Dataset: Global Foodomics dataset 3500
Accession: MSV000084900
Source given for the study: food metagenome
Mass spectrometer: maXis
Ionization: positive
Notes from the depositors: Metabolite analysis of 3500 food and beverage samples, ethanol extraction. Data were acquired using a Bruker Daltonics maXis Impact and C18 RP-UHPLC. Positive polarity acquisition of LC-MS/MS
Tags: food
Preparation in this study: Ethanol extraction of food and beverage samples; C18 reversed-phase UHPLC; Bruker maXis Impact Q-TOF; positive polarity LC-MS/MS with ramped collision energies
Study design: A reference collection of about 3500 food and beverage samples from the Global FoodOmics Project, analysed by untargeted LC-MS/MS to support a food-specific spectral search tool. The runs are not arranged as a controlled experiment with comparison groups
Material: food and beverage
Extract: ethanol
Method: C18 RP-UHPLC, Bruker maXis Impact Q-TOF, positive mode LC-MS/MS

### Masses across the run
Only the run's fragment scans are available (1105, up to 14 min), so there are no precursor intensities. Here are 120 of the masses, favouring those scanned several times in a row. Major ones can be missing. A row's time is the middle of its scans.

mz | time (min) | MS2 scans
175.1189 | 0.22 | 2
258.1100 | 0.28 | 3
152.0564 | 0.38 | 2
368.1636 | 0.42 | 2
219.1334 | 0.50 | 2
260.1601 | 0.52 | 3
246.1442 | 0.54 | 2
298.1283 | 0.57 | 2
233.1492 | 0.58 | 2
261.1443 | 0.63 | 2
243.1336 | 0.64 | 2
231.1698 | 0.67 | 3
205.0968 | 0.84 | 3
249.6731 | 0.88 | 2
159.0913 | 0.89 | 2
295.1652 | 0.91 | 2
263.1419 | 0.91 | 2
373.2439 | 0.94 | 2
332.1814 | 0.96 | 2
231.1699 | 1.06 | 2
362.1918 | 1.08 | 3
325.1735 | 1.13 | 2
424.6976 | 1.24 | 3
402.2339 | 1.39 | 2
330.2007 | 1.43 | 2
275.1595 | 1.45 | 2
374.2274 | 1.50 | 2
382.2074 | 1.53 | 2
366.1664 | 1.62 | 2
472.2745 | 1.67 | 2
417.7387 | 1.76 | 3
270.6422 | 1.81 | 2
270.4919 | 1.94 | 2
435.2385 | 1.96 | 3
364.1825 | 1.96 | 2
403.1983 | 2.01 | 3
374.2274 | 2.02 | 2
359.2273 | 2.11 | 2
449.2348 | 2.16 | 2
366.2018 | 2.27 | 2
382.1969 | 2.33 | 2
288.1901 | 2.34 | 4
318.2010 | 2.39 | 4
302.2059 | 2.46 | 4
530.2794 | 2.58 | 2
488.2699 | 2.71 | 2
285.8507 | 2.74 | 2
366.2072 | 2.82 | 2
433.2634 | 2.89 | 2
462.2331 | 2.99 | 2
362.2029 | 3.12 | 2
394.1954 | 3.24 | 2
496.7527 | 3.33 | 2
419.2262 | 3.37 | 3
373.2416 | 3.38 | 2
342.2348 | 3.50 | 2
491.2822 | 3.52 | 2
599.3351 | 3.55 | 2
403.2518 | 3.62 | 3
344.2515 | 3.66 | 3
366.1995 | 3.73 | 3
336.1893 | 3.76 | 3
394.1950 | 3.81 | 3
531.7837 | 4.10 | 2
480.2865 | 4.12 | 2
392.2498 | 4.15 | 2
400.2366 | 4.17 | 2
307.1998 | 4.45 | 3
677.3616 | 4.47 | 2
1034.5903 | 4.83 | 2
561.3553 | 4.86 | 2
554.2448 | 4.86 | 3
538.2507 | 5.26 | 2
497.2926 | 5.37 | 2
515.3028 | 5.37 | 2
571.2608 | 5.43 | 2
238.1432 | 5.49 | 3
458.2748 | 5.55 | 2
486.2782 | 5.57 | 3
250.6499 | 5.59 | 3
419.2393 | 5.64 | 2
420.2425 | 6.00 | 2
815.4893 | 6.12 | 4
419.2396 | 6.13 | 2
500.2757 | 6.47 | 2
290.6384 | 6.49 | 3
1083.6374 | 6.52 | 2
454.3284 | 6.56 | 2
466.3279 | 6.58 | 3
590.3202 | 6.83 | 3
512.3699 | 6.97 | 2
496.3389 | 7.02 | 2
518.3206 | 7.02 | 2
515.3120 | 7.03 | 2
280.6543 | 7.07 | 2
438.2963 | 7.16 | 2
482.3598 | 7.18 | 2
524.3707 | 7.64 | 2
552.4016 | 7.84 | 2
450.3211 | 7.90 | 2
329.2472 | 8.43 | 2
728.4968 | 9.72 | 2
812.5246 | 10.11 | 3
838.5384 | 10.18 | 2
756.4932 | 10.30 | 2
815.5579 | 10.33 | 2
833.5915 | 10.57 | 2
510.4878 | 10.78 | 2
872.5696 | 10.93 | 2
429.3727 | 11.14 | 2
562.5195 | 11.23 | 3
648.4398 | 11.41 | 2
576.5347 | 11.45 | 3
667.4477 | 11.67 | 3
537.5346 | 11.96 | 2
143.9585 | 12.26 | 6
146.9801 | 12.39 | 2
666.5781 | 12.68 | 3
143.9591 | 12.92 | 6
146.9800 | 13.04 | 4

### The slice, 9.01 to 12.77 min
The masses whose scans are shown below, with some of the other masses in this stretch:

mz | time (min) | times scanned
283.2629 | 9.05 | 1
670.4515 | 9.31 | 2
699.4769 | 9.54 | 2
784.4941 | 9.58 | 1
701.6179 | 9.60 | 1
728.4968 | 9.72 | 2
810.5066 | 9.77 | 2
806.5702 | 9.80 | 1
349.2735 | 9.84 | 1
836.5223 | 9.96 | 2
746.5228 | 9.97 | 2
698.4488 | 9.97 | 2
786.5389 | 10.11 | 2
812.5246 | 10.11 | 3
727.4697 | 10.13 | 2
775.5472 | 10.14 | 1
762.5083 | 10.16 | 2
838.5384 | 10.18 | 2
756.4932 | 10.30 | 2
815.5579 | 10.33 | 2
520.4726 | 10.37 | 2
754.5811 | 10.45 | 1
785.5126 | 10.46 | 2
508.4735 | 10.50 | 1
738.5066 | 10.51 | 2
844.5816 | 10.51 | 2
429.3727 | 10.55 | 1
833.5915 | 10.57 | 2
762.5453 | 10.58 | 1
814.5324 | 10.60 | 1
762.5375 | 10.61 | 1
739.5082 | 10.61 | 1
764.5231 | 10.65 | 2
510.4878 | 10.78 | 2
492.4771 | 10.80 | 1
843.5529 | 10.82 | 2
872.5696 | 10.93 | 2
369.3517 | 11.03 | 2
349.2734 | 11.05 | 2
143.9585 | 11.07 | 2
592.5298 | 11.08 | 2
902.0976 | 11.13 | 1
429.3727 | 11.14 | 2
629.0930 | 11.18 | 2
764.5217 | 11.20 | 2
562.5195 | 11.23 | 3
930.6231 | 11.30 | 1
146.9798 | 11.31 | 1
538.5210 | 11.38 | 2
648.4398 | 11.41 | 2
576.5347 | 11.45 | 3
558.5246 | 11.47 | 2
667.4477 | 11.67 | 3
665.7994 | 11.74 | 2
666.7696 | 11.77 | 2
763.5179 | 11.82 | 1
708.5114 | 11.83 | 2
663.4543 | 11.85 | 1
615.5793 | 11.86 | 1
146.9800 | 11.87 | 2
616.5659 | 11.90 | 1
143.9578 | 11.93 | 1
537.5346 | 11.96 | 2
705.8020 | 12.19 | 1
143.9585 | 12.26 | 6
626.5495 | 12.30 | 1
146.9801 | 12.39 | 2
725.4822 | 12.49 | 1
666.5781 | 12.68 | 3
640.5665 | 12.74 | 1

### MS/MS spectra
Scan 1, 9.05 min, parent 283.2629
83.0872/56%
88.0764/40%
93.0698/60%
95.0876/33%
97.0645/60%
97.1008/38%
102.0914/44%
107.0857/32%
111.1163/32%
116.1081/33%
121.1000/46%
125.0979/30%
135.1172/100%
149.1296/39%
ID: Ion formula C18H35O2+; adduct and structure open. This scan alone may not settle the call. (p = 0.98).
Peak assignments:
  93.0698 C7H9+
  97.0645 C6H9O+
  97.1008 C7H13+
  107.0857 C8H11+
  111.1163 C8H15+
  121.1000 C9H13+
  135.1172 C10H15+

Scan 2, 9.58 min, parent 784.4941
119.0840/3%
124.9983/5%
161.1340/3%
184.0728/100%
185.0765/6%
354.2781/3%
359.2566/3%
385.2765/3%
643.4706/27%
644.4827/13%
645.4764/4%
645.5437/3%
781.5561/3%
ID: Tentative composition C45H71NO8P+. (p = 0.85). Class: Glycerophospholipids.
Peak assignments:
  184.0728 C5H15NO4P+
  643.4706 C43H63O4+

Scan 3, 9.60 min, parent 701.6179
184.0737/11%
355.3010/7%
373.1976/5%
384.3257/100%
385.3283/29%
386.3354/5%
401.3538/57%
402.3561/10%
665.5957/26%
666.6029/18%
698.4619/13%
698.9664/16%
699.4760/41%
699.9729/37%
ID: Tentative composition C44H81N2O4+. This scan alone may not settle the call.

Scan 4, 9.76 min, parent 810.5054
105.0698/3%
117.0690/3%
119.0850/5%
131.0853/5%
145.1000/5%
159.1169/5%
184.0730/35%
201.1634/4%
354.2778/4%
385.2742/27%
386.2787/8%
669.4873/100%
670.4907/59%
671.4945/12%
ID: Ion formula C47H73NO8P+; adduct and structure open. (p = 0.97).
Peak assignments:
  119.0850 C9H11+
  131.0853 C10H11+
  145.1000 C11H13+
  159.1169 C12H15+
  184.0730 C5H15NO4P+
  201.1634 C15H21+
  354.2778 C24H36NO+
  385.2742 C25H37O3+
  669.4873 C45H65O4+

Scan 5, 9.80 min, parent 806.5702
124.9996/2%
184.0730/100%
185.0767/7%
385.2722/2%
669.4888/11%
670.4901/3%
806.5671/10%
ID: Fragments are those of a phosphatidylcholine. Mass fits PC 38:6, C46H80NO8P, as [M+H]+. Only the total of carbons and double bonds is known.
Peak assignments:
  184.0730 C5H15NO4P+
  669.4888 C45H65O4+
  806.5671 C46H81NO8P+ (precursor)

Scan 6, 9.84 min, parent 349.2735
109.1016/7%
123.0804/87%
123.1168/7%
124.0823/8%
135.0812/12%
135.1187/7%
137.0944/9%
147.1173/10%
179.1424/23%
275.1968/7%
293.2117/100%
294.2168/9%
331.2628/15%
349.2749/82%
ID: Likely formula C22H36O3 ([M+H]+, ion C22H37O3+). (p = 0.80).
Candidates for C22H36O3 [M+H]+, with the chance of each:
  CCCC=Cc1oc(CCCCCCCCCCC(=O)O)c(C)c1C 0.24
  other 0.76
Peak assignments:
  109.1016 C8H13+
  123.0804 C8H11O+
  123.1168 C9H15+
  147.1173 C11H15+
  179.1424 C12H19O+
  293.2117 C18H29O3+ loss of C4H8
  331.2628 C22H35O2+ loss of H2O
  349.2749 C22H37O3+ (precursor)

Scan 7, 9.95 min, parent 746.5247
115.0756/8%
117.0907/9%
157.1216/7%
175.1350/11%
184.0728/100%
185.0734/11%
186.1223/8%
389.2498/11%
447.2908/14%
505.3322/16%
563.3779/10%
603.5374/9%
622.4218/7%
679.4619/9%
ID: Low-mass fragments fit 117.0907 C6H13O2+, 115.0756 C6H11O2+. Formula: undetermined. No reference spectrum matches.

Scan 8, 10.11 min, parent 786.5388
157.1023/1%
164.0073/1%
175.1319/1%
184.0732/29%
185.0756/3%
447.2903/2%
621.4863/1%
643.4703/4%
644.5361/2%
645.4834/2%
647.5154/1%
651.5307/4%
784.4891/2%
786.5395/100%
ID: Tentative composition C46H77NO7P+. This scan alone may not settle the call. (p = 0.65).
Peak assignments:
  175.1319 C9H19O3+
  184.0732 C5H15NO4P+
  447.2903 C30H39O3+
  647.5154 C40H72O4P+
  651.5307 C43H71O4+
  786.5395 C46H77NO7P+ (precursor)

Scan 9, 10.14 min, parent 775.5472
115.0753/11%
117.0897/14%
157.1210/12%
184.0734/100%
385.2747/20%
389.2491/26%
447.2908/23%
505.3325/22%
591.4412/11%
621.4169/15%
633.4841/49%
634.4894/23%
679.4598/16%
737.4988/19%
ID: Low-mass fragments fit 115.0753 C6H11O2+. Formula: undetermined. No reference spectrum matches.

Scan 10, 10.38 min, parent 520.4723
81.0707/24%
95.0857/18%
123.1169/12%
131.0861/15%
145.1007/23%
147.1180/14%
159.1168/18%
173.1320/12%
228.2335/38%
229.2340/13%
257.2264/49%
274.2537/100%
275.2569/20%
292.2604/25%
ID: Low-mass fragments fit 173.1320 C13H17+, 159.1168 C12H15+, 145.1007 C11H13+, 123.1169 C9H15+, 95.0857 C7H11+. Formula: undetermined. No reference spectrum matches.

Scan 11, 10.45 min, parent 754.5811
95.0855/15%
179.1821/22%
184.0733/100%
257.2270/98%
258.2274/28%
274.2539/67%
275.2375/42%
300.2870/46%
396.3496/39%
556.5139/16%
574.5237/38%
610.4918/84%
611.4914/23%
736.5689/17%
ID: Mass differences fit H2O to 736.5689. Low-mass fragments fit 95.0855 C7H11+. Formula: undetermined. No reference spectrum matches.

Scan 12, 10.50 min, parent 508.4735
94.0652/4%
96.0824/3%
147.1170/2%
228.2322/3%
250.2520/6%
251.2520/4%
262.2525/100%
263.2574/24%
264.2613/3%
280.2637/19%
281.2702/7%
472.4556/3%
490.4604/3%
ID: Tentatively the lipid Cer 32:2;O2 (C32H61NO3, [M+H]+). (p = 0.61).
Peak assignments:
  94.0652 C6H8N+
  250.2520 C17H32N+
  262.2525 C18H32N+
  280.2637 C18H34NO+

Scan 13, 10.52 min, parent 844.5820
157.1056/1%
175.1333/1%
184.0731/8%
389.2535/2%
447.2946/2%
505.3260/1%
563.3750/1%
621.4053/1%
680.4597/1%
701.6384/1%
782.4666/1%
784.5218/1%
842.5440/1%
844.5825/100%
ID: Tentative composition C47H84NNaO8P+. This ion alone may not settle the call. (p = 0.79).
Peak assignments:
  175.1333 C9H19O3+
  784.5218 C44H76NNaO7P+ loss of C3H8O
  844.5825 C47H84NNaO8P+ (precursor)

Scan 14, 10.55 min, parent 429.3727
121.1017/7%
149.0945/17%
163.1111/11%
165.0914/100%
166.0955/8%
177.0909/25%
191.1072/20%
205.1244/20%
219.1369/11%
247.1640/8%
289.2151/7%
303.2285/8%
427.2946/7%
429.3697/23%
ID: Ion formula C29H49O2+; adduct and structure open. This scan alone may not settle the call. (p = 0.94).
Peak assignments:
  121.1017 C9H13+
  163.1111 C11H15O+
  165.0914 C10H13O2+
  177.0909 C11H13O2+
  219.1369 C14H19O2+
  289.2151 C19H29O2+
  429.3697 C29H49O2+ (precursor)

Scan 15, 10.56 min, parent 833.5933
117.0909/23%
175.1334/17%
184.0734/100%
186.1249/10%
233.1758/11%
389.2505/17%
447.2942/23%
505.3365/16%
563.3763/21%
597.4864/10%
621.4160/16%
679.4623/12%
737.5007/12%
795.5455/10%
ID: Low-mass fragments fit 117.0909 C6H13O2+. Formula: undetermined. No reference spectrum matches.

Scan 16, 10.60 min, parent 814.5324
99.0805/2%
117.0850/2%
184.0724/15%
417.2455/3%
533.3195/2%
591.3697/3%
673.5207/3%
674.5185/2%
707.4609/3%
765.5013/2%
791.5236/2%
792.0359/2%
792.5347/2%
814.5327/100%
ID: Ion formula C47H77NO8P+; adduct and structure open. (p = 0.91). Class: Glycerophospholipids. This scan alone may not settle the call.
Peak assignments:
  99.0805 C6H11O+
  184.0724 C5H15NO4P+
  591.3697 C33H54NO6P+•
  673.5207 C45H69O4+
  707.4609 C40H68O8P+
  814.5327 C47H77NO8P+ (precursor)

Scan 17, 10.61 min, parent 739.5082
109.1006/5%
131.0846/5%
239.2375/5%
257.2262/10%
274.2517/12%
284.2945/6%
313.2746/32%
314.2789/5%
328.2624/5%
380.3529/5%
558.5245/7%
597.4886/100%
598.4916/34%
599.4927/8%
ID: Probably PE 36:5, C41H72NO8P, as [M+H]+. What was isolated is the M+1 isotope of that ion. (p = 0.83)

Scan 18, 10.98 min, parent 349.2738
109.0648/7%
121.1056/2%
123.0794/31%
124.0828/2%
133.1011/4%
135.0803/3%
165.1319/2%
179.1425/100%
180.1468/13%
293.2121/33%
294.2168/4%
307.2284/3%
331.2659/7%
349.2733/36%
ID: Tentatively 12,15-Epoxy-13,14-dimethyleicosa-10,12,14-trienoic acid, CCCCCc1oc(C=CCCCCCCCCC(=O)O)c(C)c1C or a related isomer (C22H36O3, [M+H]+). (p = 0.51).
Candidates for C22H36O3 [M+H]+, with the chance of each:
  12,15-Epoxy-13,14-dimethyleicosa-10,12,14-trienoic acid, CCCCCc1oc(C=CCCCCCCCCC(=O)O)c(C)c1C 0.31
  10-(4-octylfuran-3-yl)dec-8-enoic acid, CCCCCCCCc1cocc1CC=CCCCCCCC(=O)O 0.04
  other 0.65
Peak assignments:
  109.0648 C7H9O+
  123.0794 C8H11O+
  133.1011 C10H13+
  179.1425 C12H19O+
  349.2733 C22H37O3+ (precursor)

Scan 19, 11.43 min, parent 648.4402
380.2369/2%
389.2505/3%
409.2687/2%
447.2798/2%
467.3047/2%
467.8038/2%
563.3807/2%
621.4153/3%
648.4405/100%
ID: Tentative composition C39H63NNaO3S+. This scan alone may not settle the call. (p = 0.70).
Peak assignments:
  380.2369 C23H35NNaS+
  389.2505 C24H37O2S+
  409.2687 C25H38NaO3+
  447.2798 C26H41NO3S+•
  621.4153 C37H60NNaO3S+•
  648.4405 C39H63NNaO3S+ (precursor)

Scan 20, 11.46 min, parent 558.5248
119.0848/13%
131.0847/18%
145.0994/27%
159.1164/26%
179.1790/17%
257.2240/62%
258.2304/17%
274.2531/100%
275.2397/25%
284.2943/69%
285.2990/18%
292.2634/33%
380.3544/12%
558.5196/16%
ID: Tentatively the lipid Cer 37:3;O2 (C37H69NO3, [M+H-H2O]+). (p = 0.58).
Peak assignments:
  119.0848 C9H11+
  131.0847 C10H11+
  159.1164 C12H15+
  179.1790 C13H23+
  274.2531 C19H32N+
  284.2943 C18H38NO+
  292.2634 C19H34NO+
  558.5196 C37H68NO2+ (precursor)

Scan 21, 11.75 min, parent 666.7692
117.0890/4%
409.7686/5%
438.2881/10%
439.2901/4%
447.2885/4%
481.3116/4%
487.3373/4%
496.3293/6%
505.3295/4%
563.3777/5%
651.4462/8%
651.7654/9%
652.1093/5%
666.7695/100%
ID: Reads as inorganic or metal-containing ion. This scan alone may not settle the call. (p = 0.75)

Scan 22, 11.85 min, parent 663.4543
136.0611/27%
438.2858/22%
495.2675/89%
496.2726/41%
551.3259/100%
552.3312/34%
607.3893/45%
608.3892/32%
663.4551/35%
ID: Likely Tris(2,4-di-tert-butylphenyl)phosphate, CC(C)(C)c1ccc(OP(=O)(Oc2ccc(C(C)(C)C)cc2C(C)(C)C)Oc2ccc(C(C)(C)C)cc2C(C)(C)C)c(C(C)(C)C)c1 (C42H63O4P, [M+H]+).

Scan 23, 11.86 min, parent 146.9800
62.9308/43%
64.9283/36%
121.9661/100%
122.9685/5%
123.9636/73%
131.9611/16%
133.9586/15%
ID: Reads as inorganic or metal-containing ion. (p = 0.80)

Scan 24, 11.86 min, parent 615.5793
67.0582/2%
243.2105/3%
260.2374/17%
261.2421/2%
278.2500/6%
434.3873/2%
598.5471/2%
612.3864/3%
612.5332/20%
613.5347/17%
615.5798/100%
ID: Tentative composition C38H76N2NaO2+. This scan alone may not settle the call.

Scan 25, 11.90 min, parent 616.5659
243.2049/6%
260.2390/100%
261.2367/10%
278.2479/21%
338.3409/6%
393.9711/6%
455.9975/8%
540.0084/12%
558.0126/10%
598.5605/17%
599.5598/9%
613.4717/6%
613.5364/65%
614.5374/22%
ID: Tentative composition C40H74NO3+.

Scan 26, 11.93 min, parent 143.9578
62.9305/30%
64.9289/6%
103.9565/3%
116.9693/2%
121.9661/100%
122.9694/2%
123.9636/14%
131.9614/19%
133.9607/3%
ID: Reads as inorganic or metal-containing ion. (p = 0.80)

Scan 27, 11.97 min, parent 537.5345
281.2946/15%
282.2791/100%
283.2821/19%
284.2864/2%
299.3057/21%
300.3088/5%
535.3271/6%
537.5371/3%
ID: Tentatively N-[2-(hexadecanoylamino)ethyl]hexadecanamide, CCCCCCCCCCCCCCCC(=O)NCCNC(=O)CCCCCCCCCCCCCCC or a related isomer (C34H68N2O2, [M+H]+). (p = 0.68). Class: Fatty Acyls.
Peak assignments:
  281.2946 C18H37N2+
  282.2791 C18H36NO+
  299.3057 C18H39N2O+
  537.5371 C34H69N2O2+ (precursor)

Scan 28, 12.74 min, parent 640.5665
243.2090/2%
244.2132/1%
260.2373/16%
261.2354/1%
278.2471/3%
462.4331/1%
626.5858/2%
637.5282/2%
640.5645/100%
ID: Tentatively the lipid Cer 42:6;O2 (C42H73NO3, [M+H]+). (p = 0.56).
Peak assignments:
  243.2090 C18H27+
  260.2373 C18H30N+
  278.2471 C18H32NO+
  640.5645 C42H74NO3+ (precursor)

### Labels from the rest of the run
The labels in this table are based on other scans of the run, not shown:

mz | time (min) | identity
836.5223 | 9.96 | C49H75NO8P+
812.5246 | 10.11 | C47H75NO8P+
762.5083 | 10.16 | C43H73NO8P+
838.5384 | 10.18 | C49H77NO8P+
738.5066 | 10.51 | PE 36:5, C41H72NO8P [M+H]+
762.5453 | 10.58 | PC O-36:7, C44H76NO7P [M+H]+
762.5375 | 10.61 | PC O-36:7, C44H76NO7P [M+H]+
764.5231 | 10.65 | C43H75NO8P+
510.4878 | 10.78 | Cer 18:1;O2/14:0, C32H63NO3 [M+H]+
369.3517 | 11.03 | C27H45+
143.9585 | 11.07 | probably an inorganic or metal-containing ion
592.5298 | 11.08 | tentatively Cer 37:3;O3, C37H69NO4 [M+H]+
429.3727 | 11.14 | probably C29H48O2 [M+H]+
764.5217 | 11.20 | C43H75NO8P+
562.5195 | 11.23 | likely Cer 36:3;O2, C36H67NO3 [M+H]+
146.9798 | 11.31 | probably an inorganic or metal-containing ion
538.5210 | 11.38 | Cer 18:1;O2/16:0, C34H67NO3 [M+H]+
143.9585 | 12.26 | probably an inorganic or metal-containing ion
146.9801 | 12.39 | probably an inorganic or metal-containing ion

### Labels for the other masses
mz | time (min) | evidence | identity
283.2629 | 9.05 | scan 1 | probably C18H35O2+
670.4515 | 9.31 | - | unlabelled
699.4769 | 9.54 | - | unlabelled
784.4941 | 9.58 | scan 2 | tentatively C45H71NO8P+
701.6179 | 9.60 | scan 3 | tentatively C44H81N2O4+
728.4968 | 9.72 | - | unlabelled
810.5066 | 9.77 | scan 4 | C47H73NO8P+
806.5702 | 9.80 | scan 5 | PC 38:6, C46H80NO8P [M+H]+
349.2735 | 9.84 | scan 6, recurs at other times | probably C22H36O3 [M+H]+ (perhaps background, or a peak's tail)
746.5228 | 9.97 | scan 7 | unlabelled
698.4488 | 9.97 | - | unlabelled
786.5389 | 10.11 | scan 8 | tentatively C46H77NO7P+
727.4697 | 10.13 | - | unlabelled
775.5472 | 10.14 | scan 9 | unlabelled
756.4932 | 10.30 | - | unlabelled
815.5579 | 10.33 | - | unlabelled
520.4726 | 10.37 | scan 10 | unlabelled
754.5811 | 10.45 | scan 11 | unlabelled
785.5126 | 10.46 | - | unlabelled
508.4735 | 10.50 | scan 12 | tentatively Cer 32:2;O2, C32H61NO3 [M+H]+
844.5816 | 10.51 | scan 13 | tentatively C47H84NNaO8P+
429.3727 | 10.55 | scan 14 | probably C29H49O2+
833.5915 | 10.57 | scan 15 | unlabelled
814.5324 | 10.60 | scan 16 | probably C47H77NO8P+
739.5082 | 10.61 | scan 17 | perhaps an isotope peak of C41H73NO8P+
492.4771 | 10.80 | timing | probably [M+H-H2O]+ of the molecule that gives 510.4878 (Cer 18:1;O2/14:0)
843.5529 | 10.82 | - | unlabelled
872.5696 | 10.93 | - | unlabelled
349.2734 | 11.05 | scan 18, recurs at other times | tentatively 12,15-Epoxy-13,14-dimethyleicosa-10,12,14-trienoic acid or an isomer, C22H36O3 [M+H]+ (perhaps background, or a peak's tail)
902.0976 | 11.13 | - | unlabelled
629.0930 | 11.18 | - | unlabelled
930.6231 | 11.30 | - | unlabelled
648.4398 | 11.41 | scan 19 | tentatively C39H63NNaO3S+
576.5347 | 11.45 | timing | probably [M+H]+ of the molecule that gives 558.5246 (tentatively Cer 37:3;O2)
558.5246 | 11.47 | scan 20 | tentatively Cer 37:3;O2, C37H69NO3 [M+H-H2O]+
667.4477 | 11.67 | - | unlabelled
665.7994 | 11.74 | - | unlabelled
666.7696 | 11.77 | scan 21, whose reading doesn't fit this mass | unlabelled
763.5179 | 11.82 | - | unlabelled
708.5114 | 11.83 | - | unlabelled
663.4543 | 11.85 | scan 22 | likely Tris(2,4-di-tert-butylphenyl)phosphate, C42H63O4P [M+H]+, usually a lab contaminant
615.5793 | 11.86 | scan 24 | tentatively C38H76N2NaO2+
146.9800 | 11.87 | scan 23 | probably an inorganic or metal-containing ion
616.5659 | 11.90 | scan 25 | tentatively C40H74NO3+
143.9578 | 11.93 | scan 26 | probably an inorganic or metal-containing ion
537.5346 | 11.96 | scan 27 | tentatively N-[2-(hexadecanoylamino)ethyl]hexadecanamide or an isomer, C34H68N2O2 [M+H]+, usually a lab contaminant
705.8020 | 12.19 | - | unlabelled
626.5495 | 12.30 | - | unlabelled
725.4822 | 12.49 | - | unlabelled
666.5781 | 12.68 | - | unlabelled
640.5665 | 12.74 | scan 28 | tentatively Cer 42:6;O2, C42H73NO3 [M+H]+

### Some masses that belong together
- At 10.78 min, 2 masses probably come from one molecule, Cer 18:1;O2/14:0 (C32H63NO3): 510.4878 [M+H]+ and 492.4771 [M+H-H2O]+.
- At 11.47 min, 2 masses probably come from one molecule, tentatively Cer 37:3;O2 (C37H69NO3): 558.5246 [M+H-H2O]+ and 576.5347 [M+H]+.